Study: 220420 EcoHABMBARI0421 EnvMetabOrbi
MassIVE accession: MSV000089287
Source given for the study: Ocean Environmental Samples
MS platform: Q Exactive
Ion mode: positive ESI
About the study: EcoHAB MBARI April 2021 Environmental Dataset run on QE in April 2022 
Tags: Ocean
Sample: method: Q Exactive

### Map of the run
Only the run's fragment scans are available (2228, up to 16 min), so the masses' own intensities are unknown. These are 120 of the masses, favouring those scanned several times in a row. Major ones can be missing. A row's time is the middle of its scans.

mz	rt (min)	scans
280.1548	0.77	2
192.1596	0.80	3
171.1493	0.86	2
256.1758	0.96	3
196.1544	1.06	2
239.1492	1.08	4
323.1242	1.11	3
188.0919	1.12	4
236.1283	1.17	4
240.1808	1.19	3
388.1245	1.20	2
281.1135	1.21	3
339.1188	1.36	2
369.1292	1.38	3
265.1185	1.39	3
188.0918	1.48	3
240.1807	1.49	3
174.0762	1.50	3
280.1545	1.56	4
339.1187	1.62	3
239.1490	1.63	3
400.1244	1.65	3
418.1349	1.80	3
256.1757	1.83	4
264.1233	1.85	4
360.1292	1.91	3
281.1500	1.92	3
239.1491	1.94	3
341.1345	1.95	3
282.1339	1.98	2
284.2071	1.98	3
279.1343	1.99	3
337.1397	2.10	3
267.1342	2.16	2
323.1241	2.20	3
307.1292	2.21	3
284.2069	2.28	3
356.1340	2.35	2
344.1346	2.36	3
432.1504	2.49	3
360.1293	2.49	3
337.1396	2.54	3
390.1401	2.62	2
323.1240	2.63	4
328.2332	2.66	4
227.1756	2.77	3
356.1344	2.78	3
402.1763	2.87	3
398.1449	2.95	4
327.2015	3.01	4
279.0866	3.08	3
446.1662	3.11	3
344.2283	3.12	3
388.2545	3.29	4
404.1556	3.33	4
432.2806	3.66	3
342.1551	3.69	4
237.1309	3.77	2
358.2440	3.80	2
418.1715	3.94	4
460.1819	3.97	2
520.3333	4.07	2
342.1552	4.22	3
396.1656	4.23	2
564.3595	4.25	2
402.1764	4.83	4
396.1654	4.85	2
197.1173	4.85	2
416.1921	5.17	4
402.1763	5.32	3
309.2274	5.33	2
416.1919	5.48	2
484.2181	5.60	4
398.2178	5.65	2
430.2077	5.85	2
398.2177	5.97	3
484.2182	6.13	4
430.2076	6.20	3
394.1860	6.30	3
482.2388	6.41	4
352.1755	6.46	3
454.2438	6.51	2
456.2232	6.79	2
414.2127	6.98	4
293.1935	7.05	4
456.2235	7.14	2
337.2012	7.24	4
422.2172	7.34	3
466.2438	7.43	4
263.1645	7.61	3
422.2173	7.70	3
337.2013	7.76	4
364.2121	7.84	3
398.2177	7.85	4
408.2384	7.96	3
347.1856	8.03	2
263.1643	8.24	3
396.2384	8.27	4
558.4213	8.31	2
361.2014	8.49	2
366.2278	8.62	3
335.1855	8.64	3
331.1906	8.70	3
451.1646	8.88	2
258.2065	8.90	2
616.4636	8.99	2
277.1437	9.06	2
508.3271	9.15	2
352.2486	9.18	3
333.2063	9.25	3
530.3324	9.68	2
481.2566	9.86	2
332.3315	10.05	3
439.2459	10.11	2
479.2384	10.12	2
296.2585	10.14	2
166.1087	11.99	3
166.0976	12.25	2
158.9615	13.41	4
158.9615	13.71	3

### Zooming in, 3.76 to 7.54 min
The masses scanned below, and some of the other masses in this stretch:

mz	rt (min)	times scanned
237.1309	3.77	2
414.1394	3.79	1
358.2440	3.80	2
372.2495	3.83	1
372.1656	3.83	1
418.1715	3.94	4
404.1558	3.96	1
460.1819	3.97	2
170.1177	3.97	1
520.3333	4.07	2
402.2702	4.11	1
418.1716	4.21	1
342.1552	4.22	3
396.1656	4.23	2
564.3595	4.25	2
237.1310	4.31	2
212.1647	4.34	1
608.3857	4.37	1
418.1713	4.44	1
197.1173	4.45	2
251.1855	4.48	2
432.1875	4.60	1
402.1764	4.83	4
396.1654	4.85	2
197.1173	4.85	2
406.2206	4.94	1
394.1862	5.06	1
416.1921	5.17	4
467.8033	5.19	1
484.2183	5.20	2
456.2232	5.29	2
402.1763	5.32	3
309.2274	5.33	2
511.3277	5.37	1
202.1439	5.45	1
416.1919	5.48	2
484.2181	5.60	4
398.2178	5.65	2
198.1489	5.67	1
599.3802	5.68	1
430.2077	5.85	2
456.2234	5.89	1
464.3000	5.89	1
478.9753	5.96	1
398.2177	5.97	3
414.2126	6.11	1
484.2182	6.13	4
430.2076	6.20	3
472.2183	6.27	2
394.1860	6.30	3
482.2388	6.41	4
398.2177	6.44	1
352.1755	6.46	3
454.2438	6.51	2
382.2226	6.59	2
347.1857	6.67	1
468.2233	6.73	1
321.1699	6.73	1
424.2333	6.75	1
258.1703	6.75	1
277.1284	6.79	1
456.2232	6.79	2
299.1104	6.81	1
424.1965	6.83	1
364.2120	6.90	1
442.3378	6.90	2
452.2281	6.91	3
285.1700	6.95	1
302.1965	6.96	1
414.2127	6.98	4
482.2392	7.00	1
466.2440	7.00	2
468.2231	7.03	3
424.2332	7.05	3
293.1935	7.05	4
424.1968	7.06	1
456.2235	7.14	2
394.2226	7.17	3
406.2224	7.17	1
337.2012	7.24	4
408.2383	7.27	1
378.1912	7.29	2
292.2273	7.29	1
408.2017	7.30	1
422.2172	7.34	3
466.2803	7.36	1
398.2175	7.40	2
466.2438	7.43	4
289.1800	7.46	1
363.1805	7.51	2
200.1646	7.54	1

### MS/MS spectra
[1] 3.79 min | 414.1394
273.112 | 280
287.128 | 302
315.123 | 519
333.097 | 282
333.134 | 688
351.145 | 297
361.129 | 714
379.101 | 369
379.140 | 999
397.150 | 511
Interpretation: C18H24NO10+; most likely C18H20O10 as [M+NH4]+. No structure assigned.

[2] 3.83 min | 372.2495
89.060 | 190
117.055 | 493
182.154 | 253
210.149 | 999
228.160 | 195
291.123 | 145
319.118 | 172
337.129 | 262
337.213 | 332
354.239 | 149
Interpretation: C18H34N3O5+; most likely C18H33N3O5 as [M+H]+. No structure assigned.
Assigned peaks: m/z 117.055 C5H9O3+; m/z 182.154 C11H20NO+ loss of C7H14N2O4; m/z 210.149 C12H20NO2+ loss of C6H14N2O3; m/z 228.160 C12H22NO3+ loss of C6H12N2O2; m/z 337.213 C18H29N2O4+ loss of H2O + NH3; m/z 354.239 C18H32N3O4+ loss of H2O

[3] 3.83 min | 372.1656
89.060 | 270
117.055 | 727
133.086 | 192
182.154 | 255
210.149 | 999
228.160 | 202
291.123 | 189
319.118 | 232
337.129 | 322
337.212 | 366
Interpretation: The ion is C17H26NO8+.
Assigned peaks: m/z 89.060 C4H9O2+; m/z 117.055 C5H9O3+; m/z 133.086 C6H13O3+; m/z 182.154 C11H20NO+ loss of C6H6O7; m/z 210.149 C12H20NO2+ loss of C5H6O6; m/z 228.160 C12H22NO3+ loss of C5H4O5; m/z 291.123 C16H19O5+; m/z 319.118 C17H19O6+ loss of 2 H2O + NH3; m/z 337.129 C17H21O7+ loss of H2O + NH3

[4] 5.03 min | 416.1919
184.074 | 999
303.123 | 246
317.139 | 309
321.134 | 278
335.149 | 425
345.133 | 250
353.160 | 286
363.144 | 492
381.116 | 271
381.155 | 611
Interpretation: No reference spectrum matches. Tentative formulas, best first: C19H30NO9+ 0.84. Assuming C19H30NO9+: assigned product ions: 381.155 C19H25O8+, 363.144 C19H23O7+, 353.160 C18H25O7+, 345.133 C19H21O6+, 335.149 C18H23O6+, 321.134 C17H21O6+, 317.139 C18H21O5+, 303.123 C17H19O5+. Mass differences fit H2O + NH3 to 381.155.

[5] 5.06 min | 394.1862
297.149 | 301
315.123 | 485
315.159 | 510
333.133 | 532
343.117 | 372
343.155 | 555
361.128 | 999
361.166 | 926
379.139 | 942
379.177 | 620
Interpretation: Ion formula probably C20H28NO7+.
Assigned peaks: m/z 297.149 C19H21O3+; m/z 315.123 C18H19O5+; m/z 315.159 C19H23O4+ loss of CH5NO3; m/z 333.133 C18H21O6+ loss of C2H7NO

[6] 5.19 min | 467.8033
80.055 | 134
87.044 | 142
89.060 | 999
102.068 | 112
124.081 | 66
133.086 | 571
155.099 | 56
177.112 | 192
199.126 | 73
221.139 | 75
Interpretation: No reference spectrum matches. No confident formula. Low-mass fragments fit 133.086 C6H13O3+, 89.060 C4H9O2+, 87.044 C4H7O2+. Often a marker: 133.086 (polyethylene glycol unit), 89.060 (polyethylene glycol unit); isomers are possible.

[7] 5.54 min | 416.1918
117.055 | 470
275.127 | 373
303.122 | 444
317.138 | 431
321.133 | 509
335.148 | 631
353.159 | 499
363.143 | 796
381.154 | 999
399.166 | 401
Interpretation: C19H30NO9+; most likely C19H26O9 as [M+NH4]+. No structure assigned.
Assigned peaks: m/z 117.055 C5H9O3+; m/z 275.127 C16H19O4+; m/z 303.122 C17H19O5+; m/z 321.133 C17H21O6+; m/z 335.148 C18H23O6+; m/z 399.166 C19H27O9+ loss of NH3

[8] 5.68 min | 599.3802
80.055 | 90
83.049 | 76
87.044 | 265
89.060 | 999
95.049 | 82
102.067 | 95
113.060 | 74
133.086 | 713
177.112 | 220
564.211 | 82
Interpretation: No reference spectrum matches. Tentative formulas, best first: C32H55O10+ 0.45. Low-mass fragments fit 133.086 C6H13O3+, 113.060 C6H9O2+, 95.049 C6H7O+, 89.060 C4H9O2+, 87.044 C4H7O2+, 83.049 C5H7O+. Often a marker: 133.086 (polyethylene glycol unit), 89.060 (polyethylene glycol unit); isomers are possible.

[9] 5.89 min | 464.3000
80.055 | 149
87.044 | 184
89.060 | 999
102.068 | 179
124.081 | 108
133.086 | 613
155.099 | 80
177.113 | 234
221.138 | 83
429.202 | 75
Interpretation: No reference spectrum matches. No confident formula. Low-mass fragments fit 133.086 C6H13O3+, 89.060 C4H9O2+, 87.044 C4H7O2+. Often a marker: 133.086 (polyethylene glycol unit), 89.060 (polyethylene glycol unit); isomers are possible.

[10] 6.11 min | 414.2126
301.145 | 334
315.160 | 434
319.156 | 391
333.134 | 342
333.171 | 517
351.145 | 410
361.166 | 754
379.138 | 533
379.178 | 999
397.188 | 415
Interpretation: C20H32NO8+; most likely C20H28O8 as [M+NH4]+. No structure assigned.

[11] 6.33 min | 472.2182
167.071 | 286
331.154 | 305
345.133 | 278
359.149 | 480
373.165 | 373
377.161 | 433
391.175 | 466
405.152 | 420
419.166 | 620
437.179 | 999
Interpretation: C22H34NO10+; most likely C22H30O10 as [M+NH4]+. No structure assigned.
Assigned peaks: m/z 167.071 C9H11O3+; m/z 331.154 C19H23O5+; m/z 345.133 C19H21O6+; m/z 359.149 C20H23O6+; m/z 373.165 C21H25O6+; m/z 377.161 C20H25O7+; m/z 391.175 C21H27O7+

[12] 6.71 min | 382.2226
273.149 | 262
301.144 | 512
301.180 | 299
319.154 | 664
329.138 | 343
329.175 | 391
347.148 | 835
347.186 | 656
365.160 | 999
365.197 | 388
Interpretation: C20H32NO6+; most likely C20H28O6 as [M+NH4]+. No structure assigned.
Assigned peaks: m/z 273.149 C17H21O3+; m/z 301.144 C18H21O4+; m/z 301.180 C19H25O3+; m/z 319.154 C18H23O5+; m/z 329.175 C20H25O4+ loss of 2 H2O + NH3; m/z 347.186 C20H27O5+ loss of H2O + NH3; m/z 365.197 C20H29O6+ loss of NH3

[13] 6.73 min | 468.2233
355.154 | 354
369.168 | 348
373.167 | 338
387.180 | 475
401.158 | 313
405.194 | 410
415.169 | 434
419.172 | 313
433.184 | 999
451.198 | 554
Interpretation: C23H34NO9+; most likely C23H30O9 as [M+NH4]+. No structure assigned.

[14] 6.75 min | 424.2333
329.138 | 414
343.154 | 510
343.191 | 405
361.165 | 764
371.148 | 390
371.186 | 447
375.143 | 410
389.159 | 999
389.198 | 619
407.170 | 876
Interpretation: C22H34NO7+; most likely C22H30O7 as [M+NH4]+. No structure assigned.
Assigned peaks: m/z 329.138 C19H21O5+; m/z 343.154 C20H23O5+; m/z 343.191 C21H27O4+; m/z 361.165 C20H25O6+; m/z 371.186 C22H27O5+ loss of 2 H2O + NH3

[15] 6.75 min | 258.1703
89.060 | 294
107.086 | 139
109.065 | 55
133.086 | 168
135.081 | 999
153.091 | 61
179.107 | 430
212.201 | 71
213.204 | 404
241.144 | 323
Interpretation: Tentatively 2-[2-[2-(3-methylphenoxy)ethoxy]ethoxy]ethanol, Cc1cccc(OCCOCCOCCO)c1 or a related isomer (C13H20O4, [M+NH4]+). Likely class: Phenol ethers.
Possible structures for C13H20O4 [M+NH4]+ (probability): 2-[2-[2-(3-methylphenoxy)ethoxy]ethoxy]ethanol, Cc1cccc(OCCOCCOCCO)c1, p=27%; 2-[2-[2-(4-methylphenoxy)ethoxy]ethoxy]ethanol, Cc1ccc(OCCOCCOCCO)cc1, p=10%; 2-[2-[2-(2-methylphenoxy)ethoxy]ethoxy]ethanol, Cc1ccccc1OCCOCCOCCO, p=4%; not listed, p=59%
Assigned peaks: m/z 89.060 C4H9O2+ loss of C9H15NO2; m/z 107.086 C8H11+ loss of C5H13NO4; m/z 109.065 C7H9O+ loss of C6H15NO3; m/z 133.086 C6H13O3+ loss of C7H11NO; m/z 135.081 C9H11O+; m/z 153.091 C9H13O2+ loss of C4H11NO2; m/z 179.107 C11H15O2+; m/z 241.144 C13H21O4+ loss of NH3

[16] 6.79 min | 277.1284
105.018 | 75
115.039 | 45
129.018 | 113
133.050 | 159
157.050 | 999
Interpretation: Level 2: Triethyl citrate | C12H20O7 | [M+H]+ | CCOC(=O)CC(O)(CC(=O)OCC)C(=O)OCC. Class: Carboxylic acids and derivatives.
Assigned peaks: m/z 105.018 C3H5O4+ loss of C9H16O3; m/z 115.039 C5H7O3+ loss of C7H14O4; m/z 129.018 C5H5O4+ loss of C7H16O3; m/z 133.050 C5H9O4+ loss of C7H12O3; m/z 157.050 C7H9O4+ loss of C5H12O3

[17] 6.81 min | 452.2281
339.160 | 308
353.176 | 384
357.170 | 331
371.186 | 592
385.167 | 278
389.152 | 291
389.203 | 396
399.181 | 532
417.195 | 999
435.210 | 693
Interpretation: C23H34NO8+; most likely C23H30O8 as [M+NH4]+. No structure assigned. This scan alone may not settle the call.
Assigned peaks: m/z 339.160 C21H23O4+; m/z 353.176 C22H25O4+; m/z 357.170 C21H25O5+; m/z 371.186 C22H27O5+; m/z 399.181 C23H27O6+ loss of 2 H2O + NH3

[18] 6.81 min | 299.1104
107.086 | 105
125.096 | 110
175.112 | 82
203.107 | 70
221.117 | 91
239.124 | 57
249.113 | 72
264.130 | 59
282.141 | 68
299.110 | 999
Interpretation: Elutes with scan 16, and together they fit one molecule, C12H20O7, as [M+H]+ there and [M+Na]+ here. Tentatively Triethyl citrate, CCOC(=O)CC(O)(CC(=O)OCC)C(=O)OCC (C12H20O7, [M+Na]+). This ion alone may not settle the call.
Assigned peaks: m/z 107.086 C8H11+ loss of C4H9NaO7; m/z 125.096 C8H13O+ loss of C4H7NaO6; m/z 299.110 precursor

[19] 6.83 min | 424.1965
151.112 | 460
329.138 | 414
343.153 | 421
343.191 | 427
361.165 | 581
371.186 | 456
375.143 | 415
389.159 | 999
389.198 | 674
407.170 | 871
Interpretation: C21H30NO8+; most likely C21H26O8 as [M+NH4]+. No structure assigned.
Assigned peaks: m/z 151.112 C10H15O+; m/z 329.138 C19H21O5+; m/z 361.165 C20H25O6+ loss of CH5NO2; m/z 375.143 C20H23O7+; m/z 407.170 C21H27O8+ loss of NH3

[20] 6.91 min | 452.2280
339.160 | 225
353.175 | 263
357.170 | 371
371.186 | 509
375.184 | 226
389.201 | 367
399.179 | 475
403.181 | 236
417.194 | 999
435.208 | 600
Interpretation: Ion formula probably C23H34NO8+. This ion alone may not settle the call.

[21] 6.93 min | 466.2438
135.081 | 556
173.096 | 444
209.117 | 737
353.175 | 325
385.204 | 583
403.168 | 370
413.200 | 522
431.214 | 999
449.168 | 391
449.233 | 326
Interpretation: The ion is C24H36NO8+. This scan alone may not settle the call.
Assigned peaks: m/z 135.081 C9H11O+; m/z 173.096 C12H13O+; m/z 209.117 C12H17O3+; m/z 353.175 C22H25O4+

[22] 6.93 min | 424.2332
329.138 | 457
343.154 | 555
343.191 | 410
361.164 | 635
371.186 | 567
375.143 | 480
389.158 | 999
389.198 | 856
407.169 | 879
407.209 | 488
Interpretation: C22H34NO7+; most likely C22H30O7 as [M+NH4]+. No structure assigned.
Assigned peaks: m/z 329.138 C19H21O5+; m/z 343.154 C20H23O5+; m/z 343.191 C21H27O4+; m/z 361.164 C20H25O6+; m/z 371.186 C22H27O5+ loss of 2 H2O + NH3

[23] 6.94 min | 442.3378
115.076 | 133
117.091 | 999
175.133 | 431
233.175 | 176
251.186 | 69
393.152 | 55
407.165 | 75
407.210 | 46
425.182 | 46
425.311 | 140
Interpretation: Likely PPG (7), CC(O)COC(C)COC(C)COC(C)COC(C)COC(C)COC(C)CO (C21H44O8, [M+NH4]+). Likely class: Organooxygen compounds.
Possible structures for C21H44O8 [M+NH4]+ (probability): PPG (7), CC(O)COC(C)COC(C)COC(C)COC(C)COC(C)COC(C)CO, p=73%; CC(O)COCC(C)OCC(C)OCC(C)OCC(C)OCC(C)OCC(C)O, p=4%; not listed, p=23%
Assigned peaks: m/z 115.076 C6H11O2+; m/z 117.091 C6H13O2+; m/z 175.133 C9H19O3+; m/z 233.175 C12H25O4+; m/z 251.186 C12H27O5+ loss of C9H21NO3; m/z 425.311 C21H45O8+ loss of NH3

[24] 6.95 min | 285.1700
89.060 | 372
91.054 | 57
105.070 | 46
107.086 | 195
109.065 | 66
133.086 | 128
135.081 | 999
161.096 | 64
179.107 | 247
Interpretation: C15H25O5+; most likely C15H24O5 as [M+H]+. No structure assigned.
Possible structures for C15H24O5 [M+H]+ (probability): 2-[2-[2-[2-(4-methylphenoxy)ethoxy]ethoxy]ethoxy]ethanol, Cc1ccc(OCCOCCOCCOCCO)cc1, p=7%; 2-[2-[2-[2-(3-methylphenoxy)ethoxy]ethoxy]ethoxy]ethanol, Cc1cccc(OCCOCCOCCOCCO)c1, p=3%; not listed, p=90%
Assigned peaks: m/z 89.060 C4H9O2+ loss of C11H16O3; m/z 91.054 C7H7+ loss of C8H18O5; m/z 105.070 C8H9+ loss of C7H16O5; m/z 107.086 C8H11+ loss of C7H14O5; m/z 109.065 C7H9O+ loss of C8H16O4; m/z 133.086 C6H13O3+ loss of C9H12O2; m/z 135.081 C9H11O+ loss of C6H14O4; m/z 179.107 C11H15O2+ loss of C4H10O3

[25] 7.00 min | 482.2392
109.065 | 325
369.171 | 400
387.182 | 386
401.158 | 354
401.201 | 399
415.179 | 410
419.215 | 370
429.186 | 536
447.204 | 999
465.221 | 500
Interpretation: The ion is C24H36NO9+.
Assigned peaks: m/z 109.065 C7H9O+; m/z 369.171 C22H25O5+; m/z 387.182 C22H27O6+; m/z 419.215 C19H33NO9+•

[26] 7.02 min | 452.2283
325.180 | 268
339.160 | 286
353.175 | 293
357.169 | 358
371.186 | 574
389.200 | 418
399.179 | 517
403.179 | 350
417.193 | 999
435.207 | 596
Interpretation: C23H34NO8+; most likely C23H30O8 as [M+NH4]+. No structure assigned.

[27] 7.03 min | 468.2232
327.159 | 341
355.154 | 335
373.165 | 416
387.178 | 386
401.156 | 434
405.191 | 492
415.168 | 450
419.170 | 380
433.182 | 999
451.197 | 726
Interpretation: C23H34NO9+; most likely C23H30O9 as [M+NH4]+. No structure assigned.
Assigned peaks: m/z 327.159 C20H23O4+; m/z 355.154 C21H23O5+; m/z 373.165 C21H25O6+; m/z 405.191 C22H29O7+ loss of CH5NO2; m/z 419.170 C22H27O8+; m/z 451.197 C23H31O9+ loss of NH3

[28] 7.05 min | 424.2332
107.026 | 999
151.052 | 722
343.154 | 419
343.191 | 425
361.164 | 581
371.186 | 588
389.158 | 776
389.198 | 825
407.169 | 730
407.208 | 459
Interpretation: C22H34NO7+; most likely C22H30O7 as [M+NH4]+. No structure assigned.
Assigned peaks: m/z 343.154 C20H23O5+; m/z 343.191 C21H27O4+; m/z 361.164 C20H25O6+; m/z 371.186 C22H27O5+ loss of 2 H2O + NH3; m/z 407.208 C22H31O7+ loss of NH3

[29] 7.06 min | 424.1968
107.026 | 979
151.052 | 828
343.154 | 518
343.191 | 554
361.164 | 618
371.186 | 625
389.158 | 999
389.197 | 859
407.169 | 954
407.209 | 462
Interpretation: C21H30NO8+; most likely C21H26O8 as [M+NH4]+. No structure assigned.

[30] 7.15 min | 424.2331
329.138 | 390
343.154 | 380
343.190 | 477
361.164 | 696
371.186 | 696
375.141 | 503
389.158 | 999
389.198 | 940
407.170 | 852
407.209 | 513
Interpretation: C22H34NO7+; most likely C22H30O7 as [M+NH4]+. No structure assigned.
Assigned peaks: m/z 329.138 C19H21O5+; m/z 343.154 C20H23O5+; m/z 361.164 C20H25O6+; m/z 371.186 C22H27O5+ loss of 2 H2O + NH3

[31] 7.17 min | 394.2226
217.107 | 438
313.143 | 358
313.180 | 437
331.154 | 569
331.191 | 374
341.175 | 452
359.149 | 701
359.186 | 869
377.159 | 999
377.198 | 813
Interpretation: C21H32NO6+; most likely C21H28O6 as [M+NH4]+. No structure assigned.
Assigned peaks: m/z 217.107 C10H17O5+ loss of C11H15NO; m/z 313.143 C19H21O4+; m/z 313.180 C20H25O3+; m/z 331.154 C19H23O5+; m/z 331.191 C20H27O4+ loss of CH5NO2; m/z 341.175 C21H25O4+ loss of 2 H2O + NH3; m/z 359.186 C21H27O5+ loss of H2O + NH3

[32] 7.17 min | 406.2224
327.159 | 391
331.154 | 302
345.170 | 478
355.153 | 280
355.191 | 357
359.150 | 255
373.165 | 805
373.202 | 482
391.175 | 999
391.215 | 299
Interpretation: C22H32NO6+; most likely C22H28O6 as [M+NH4]+. No structure assigned. This scan alone may not settle the call.
Assigned peaks: m/z 327.159 C20H23O4+; m/z 331.154 C19H23O5+ loss of C3H9NO; m/z 345.170 C20H25O5+ loss of C2H7NO

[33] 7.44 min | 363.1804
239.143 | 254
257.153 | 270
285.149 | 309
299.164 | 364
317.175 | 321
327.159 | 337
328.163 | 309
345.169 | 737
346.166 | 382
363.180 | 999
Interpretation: C20H27O6+; most likely C20H26O6 as [M+H]+. No structure assigned.
Assigned peaks: m/z 239.143 C17H19O+ loss of C3H8O5; m/z 257.153 C17H21O2+ loss of C3H6O4; m/z 285.149 C18H21O3+ loss of C2H6O3; m/z 299.164 C19H23O3+ loss of CH2O2 + H2O; m/z 317.175 C19H25O4+ loss of CH2O2; m/z 327.159 C20H23O4+ loss of 2 H2O; m/z 345.169 C20H25O5+ loss of H2O; m/z 363.180 precursor

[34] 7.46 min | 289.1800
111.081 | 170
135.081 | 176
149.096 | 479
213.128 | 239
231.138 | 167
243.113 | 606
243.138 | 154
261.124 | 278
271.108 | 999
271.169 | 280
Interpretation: Ion formula probably C18H25O3+.
Assigned peaks: m/z 111.081 C7H11O+ loss of C11H14O2; m/z 135.081 C9H11O+ loss of C9H14O2; m/z 149.096 C10H13O+ loss of C8H12O2; m/z 213.128 C15H17O+ loss of C3H8O2; m/z 231.138 C15H19O2+ loss of C3H6O; m/z 243.138 C16H19O2+ loss of C2H6O; m/z 271.169 C18H23O2+ loss of H2O

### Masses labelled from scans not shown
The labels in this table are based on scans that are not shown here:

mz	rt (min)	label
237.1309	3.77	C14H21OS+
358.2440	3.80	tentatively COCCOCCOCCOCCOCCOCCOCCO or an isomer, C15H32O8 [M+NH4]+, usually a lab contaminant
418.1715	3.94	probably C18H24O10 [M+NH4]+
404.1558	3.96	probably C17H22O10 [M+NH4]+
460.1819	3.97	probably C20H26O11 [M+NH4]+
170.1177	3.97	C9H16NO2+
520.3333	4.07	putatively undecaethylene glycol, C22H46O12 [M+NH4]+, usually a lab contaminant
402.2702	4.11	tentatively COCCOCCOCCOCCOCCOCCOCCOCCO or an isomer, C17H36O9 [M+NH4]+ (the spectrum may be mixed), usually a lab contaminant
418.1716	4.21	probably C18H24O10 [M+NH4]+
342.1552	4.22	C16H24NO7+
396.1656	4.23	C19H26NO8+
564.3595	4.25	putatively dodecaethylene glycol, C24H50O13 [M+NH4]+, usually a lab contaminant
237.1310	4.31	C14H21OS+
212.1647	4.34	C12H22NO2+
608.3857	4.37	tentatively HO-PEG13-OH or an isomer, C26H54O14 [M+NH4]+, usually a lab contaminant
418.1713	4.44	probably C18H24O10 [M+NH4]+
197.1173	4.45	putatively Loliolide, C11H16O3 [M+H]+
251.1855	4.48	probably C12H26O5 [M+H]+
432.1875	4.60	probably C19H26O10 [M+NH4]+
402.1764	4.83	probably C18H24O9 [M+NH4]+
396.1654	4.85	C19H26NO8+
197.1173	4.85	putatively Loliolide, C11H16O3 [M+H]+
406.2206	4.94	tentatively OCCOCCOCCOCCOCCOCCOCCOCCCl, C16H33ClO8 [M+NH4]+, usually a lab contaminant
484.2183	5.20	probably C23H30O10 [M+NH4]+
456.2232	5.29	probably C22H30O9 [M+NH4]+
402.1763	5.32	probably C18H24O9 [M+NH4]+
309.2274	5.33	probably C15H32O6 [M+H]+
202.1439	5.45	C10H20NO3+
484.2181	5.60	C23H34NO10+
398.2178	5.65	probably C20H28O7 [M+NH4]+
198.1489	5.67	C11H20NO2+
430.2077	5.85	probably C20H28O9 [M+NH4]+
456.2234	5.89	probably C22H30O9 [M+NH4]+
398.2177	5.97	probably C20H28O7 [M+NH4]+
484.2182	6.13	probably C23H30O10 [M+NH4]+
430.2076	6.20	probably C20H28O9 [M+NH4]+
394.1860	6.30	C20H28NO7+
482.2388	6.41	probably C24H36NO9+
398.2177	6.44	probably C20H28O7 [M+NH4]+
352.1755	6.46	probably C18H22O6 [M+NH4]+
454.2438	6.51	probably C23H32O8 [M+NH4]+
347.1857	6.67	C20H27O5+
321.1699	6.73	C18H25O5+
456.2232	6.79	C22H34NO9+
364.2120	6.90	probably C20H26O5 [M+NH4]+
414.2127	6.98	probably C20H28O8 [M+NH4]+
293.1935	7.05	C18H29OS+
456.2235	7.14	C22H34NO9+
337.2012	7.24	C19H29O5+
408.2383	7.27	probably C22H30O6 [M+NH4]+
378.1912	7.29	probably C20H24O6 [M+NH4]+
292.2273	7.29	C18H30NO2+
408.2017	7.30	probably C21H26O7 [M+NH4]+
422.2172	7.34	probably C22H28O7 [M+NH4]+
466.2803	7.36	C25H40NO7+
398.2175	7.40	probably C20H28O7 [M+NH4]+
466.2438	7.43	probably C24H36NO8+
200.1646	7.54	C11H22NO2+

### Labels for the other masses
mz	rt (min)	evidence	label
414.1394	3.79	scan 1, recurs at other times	probably C18H20O10 [M+NH4]+ (perhaps background, or a peak's tail)
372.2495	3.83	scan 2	probably C18H33N3O5 [M+H]+
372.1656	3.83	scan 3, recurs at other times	C17H26NO8+ (perhaps background, or a peak's tail)
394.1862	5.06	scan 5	tentatively C20H28NO7+
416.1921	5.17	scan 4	unassigned
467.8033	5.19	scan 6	unassigned
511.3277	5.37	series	likely an ethoxylated polymer, one of a series 44.026 Da apart in neutral mass
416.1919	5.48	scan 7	probably C19H26O9 [M+NH4]+
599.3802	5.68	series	likely an ethoxylated polymer, one of a series 44.026 Da apart in neutral mass
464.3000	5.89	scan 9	unassigned
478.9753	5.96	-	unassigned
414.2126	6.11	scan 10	probably C20H28O8 [M+NH4]+
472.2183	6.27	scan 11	probably C22H30O10 [M+NH4]+
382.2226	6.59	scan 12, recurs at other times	probably C20H28O6 [M+NH4]+ (perhaps background, or a peak's tail)
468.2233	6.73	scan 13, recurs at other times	probably C23H30O9 [M+NH4]+ (perhaps background, or a peak's tail)
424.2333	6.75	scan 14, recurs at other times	probably C22H30O7 [M+NH4]+ (perhaps background, or a peak's tail)
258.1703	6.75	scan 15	tentatively 2-[2-[2-(3-methylphenoxy)ethoxy]ethoxy]ethanol or an isomer, C13H20O4 [M+NH4]+, usually a lab contaminant
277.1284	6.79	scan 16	putatively Triethyl citrate, C12H20O7 [M+H]+, usually a lab contaminant
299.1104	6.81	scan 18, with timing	probably [M+Na]+ of the molecule that gives 277.1284 (putatively Triethyl citrate), usually a lab contaminant
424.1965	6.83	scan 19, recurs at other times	probably C21H26O8 [M+NH4]+ (perhaps background, or a peak's tail)
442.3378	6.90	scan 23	likely PPG (7), C21H44O8 [M+NH4]+, usually a lab contaminant
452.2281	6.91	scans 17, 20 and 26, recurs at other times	probably C23H30O8 [M+NH4]+ (perhaps background, or a peak's tail)
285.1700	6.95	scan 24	probably C15H24O5 [M+H]+
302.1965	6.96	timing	probably [M+NH4]+ of the molecule that gives 285.1700 (C15H24O5)
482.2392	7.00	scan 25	C24H36NO9+
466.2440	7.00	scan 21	probably C24H36NO8+
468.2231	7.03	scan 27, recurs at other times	probably C23H30O9 [M+NH4]+ (perhaps background, or a peak's tail)
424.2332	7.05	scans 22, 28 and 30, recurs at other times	probably C22H30O7 [M+NH4]+ (perhaps background, or a peak's tail)
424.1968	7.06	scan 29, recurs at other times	probably C21H26O8 [M+NH4]+ (perhaps background, or a peak's tail)
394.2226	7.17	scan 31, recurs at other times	probably C21H28O6 [M+NH4]+ (perhaps background, or a peak's tail)
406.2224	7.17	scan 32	probably C22H28O6 [M+NH4]+
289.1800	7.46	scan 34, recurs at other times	tentatively C18H25O3+ (perhaps background, or a peak's tail)
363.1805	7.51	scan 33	probably C20H26O6 [M+H]+

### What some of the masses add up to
- At 6.79 min, 2 masses probably come from one molecule, putatively Triethyl citrate (C12H20O7), usually a lab contaminant: 277.1284 [M+H]+ and 299.1104 [M+Na]+.
- At 6.95 min, 2 masses probably come from one molecule, C15H24O5: 285.1700 [M+H]+ and 302.1965 [M+NH4]+.